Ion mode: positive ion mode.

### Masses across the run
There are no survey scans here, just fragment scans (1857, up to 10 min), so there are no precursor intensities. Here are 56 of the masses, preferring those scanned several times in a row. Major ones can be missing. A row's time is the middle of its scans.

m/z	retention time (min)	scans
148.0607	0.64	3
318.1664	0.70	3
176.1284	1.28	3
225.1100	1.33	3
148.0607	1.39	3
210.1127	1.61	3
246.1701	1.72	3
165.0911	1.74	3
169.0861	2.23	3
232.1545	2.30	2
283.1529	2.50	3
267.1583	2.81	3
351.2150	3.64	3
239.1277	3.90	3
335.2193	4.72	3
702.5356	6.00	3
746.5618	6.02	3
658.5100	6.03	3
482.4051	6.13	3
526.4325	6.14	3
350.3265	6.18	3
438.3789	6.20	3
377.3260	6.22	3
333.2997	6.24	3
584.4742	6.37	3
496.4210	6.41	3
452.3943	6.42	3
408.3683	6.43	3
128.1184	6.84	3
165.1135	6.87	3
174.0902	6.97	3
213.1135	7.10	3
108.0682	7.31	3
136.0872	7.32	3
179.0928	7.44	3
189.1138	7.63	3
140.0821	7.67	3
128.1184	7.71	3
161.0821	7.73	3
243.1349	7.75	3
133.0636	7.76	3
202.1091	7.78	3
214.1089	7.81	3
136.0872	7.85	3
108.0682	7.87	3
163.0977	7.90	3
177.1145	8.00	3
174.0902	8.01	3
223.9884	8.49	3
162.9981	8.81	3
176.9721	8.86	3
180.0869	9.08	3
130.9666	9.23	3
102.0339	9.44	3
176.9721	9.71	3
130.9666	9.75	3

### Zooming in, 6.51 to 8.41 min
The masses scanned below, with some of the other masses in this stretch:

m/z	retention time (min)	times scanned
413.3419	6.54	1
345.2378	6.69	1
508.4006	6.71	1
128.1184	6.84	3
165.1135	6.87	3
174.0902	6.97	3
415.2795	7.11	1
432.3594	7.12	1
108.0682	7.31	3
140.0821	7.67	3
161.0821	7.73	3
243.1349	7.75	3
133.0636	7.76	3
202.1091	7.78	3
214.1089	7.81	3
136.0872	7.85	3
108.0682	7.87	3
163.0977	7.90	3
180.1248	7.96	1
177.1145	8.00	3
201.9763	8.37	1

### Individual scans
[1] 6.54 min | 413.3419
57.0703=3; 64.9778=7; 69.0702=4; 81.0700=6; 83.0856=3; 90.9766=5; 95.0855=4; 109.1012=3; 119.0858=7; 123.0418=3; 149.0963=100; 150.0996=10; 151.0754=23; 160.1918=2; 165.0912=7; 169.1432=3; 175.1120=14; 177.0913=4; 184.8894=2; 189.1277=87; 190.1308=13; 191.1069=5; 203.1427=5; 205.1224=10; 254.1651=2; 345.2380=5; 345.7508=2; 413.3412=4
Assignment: [M+H]+ of C28H44O2; a weak lead is CC(C)=CCCC(C)CCCC(C)=CCCC1(C)CCc2cc(O)c(C)c(C)c2O1 or something close to it. This scan alone may not settle the call. (p = 0.50).
Annotated peaks: m/z 413.3412 precursor; m/z 205.1224 C13H17O2+; m/z 203.1427 C14H19O+; m/z 191.1069 C12H15O2+; m/z 189.1277 C13H17O+; m/z 177.0913 C11H13O2+; m/z 175.1120 C12H15O+; m/z 165.0912 C10H13O2+; m/z 151.0754 C9H11O2+; m/z 149.0963 C10H13O+; m/z 119.0858 C9H11+; m/z 95.0855 C7H11+; m/z 81.0700 C6H9+; m/z 69.0702 C5H9+
Structure candidates for C28H44O2 [M+H]+, most likely first: CC(C)=CCCC(C)CCCC(C)=CCCC1(C)CCc2cc(O)c(C)c(C)c2O1: 0.28; CC(=CCCC1(C)CCc2c(C)c(O)cc(C)c2O1)CCC=C(C)CCCC(C)C: 0.16; C=CC(C(C)CCC=C(C)CCCC(C)C)C1(C)CCc2c(C)c(O)cc(C)c2O1: 0.03; not listed: 0.53

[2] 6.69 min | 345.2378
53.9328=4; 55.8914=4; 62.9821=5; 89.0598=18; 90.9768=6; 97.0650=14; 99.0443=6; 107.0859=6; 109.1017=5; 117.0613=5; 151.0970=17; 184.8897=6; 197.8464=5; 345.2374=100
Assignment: Low-mass fragments fit 151.0970 C6H15O4+, 109.1017 C8H13+, 107.0859 C8H11+, 99.0443 C5H7O2+, 97.0650 C6H9O+, 89.0598 C4H9O2+. Often a marker: 89.0598 (polyethylene glycol unit); isomers are possible. Tentative formulas, best first: C17H33N2O5+, score 0.40. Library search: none.

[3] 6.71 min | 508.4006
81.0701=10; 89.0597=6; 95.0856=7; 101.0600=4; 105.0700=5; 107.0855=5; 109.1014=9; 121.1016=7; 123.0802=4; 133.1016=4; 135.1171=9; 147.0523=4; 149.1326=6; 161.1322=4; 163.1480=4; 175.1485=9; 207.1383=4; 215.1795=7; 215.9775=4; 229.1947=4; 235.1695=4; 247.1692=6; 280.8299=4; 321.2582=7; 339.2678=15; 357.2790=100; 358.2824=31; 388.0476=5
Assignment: C30H54NO5+; most likely C30H50O5 as [M+NH4]+. No structure assigned. Some main peaks are unassigned, so the spectrum may be mixed.

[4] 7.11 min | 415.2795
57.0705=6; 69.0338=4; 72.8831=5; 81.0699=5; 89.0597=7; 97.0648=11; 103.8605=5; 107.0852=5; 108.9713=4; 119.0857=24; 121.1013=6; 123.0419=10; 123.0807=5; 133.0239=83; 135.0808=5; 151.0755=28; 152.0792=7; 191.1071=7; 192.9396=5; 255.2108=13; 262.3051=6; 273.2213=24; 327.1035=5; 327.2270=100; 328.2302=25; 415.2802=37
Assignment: Low-mass fragments fit 135.0808 C9H11O+, 123.0807 C8H11O+, 121.1013 C9H13+, 119.0857 C9H11+, 97.0648 C6H9O+, 89.0597 C4H9O2+, 57.0705 C4H9+. Formula: undetermined. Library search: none.

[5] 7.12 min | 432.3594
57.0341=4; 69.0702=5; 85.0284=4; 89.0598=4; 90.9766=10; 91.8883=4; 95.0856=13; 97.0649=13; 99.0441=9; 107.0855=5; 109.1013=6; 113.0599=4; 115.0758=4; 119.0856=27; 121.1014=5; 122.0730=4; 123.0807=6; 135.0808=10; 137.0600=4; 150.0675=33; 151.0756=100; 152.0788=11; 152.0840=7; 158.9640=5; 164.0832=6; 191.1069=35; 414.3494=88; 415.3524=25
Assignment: Losses from the precursor: H2O to 414.3494. Tentative formulas, best first: C26H46N3O2+, score 0.69. Top candidate: [M+H]+ of C26H45N3O2. Under C26H46N3O2+: assigned product ions: 414.3494 C26H44N3O+, 191.1069 C12H15O2+, 151.0756 C9H11O2+, 135.0808 C9H11O+, 123.0807 C8H11O+, 121.1014 C9H13+, 119.0856 C9H11+, 115.0758 C6H11O2+, 113.0599 C6H9O2+, 109.1013 C8H13+, 107.0855 C8H11+, 99.0441 C5H7O2+, 97.0649 C6H9O+, 95.0856 C7H11+, 69.0702 C5H9+, 57.0341 C3H5O+. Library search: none.

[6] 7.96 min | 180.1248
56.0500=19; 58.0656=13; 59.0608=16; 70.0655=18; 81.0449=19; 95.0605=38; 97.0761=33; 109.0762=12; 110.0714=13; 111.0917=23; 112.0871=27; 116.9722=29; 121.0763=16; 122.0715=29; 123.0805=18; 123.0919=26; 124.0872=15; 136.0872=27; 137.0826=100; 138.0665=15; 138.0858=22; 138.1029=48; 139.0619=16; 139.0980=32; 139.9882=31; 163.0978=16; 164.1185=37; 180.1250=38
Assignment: Best ion formula, uncertain: C8H14N5+. (p = 0.58).
Annotated peaks: m/z 180.1250 precursor; m/z 163.0978 C8H11N4+ (loss of NH3); m/z 139.0980 C6H11N4+ (loss of C2H3N); m/z 138.1029 C7H12N3+ (loss of CH2N2); m/z 137.0826 C6H9N4+ (loss of C2H5N); m/z 136.0872 C7H10N3+ (loss of CH4N2); m/z 124.0872 C6H10N3+ (loss of C2H4N2); m/z 123.0919 C7H11N2+ (loss of CH3N3); m/z 122.0715 C6H8N3+ (loss of C2H6N2); m/z 121.0763 C7H9N2+ (loss of CH5N3); m/z 112.0871 C5H10N3+ (loss of C3H4N2); m/z 111.0917 C6H11N2+ (loss of C2H3N3); m/z 110.0714 C5H8N3+ (loss of C3H6N2); m/z 109.0762 C6H9N2+ (loss of C2H5N3); m/z 97.0761 C5H9N2+ (loss of C3H5N3); m/z 95.0605 C5H7N2+ (loss of C3H7N3); m/z 81.0449 C4H5N2+ (loss of C4H9N3); m/z 70.0655 C4H8N+ (loss of C4H6N4); m/z 59.0608 C2H7N2+ (loss of C6H7N3); m/z 58.0656 C3H8N+ (loss of C5H6N4); m/z 56.0500 C3H6N+ (loss of C5H8N4)

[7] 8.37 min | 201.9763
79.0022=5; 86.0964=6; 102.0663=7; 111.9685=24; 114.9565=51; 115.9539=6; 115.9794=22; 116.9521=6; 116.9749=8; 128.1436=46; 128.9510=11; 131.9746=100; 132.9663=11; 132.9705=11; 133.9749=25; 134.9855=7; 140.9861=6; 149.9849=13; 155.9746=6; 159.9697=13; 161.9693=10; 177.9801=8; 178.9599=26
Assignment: Likely inorganic or metal-containing ion. (p = 0.80)

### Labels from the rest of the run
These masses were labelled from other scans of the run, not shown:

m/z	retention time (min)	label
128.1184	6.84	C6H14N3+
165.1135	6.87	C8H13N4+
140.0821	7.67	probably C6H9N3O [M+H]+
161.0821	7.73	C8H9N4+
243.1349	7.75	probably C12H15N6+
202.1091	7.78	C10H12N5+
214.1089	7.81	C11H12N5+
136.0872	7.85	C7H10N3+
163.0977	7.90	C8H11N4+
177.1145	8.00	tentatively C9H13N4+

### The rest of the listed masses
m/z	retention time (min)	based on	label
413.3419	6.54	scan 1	tentatively CC(C)=CCCC(C)CCCC(C)=CCCC1(C)CCc2cc(O)c(C)c(C)c2O1 or an isomer, C28H44O2 [M+H]+
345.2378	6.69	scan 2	unassigned
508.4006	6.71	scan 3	probably C30H50O5 [M+NH4]+ (the spectrum may be mixed)
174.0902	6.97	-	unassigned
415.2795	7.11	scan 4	unassigned
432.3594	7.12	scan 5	unassigned
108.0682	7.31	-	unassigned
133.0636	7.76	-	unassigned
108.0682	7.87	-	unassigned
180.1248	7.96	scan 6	tentatively C8H14N5+
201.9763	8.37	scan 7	probably an inorganic or metal-containing ion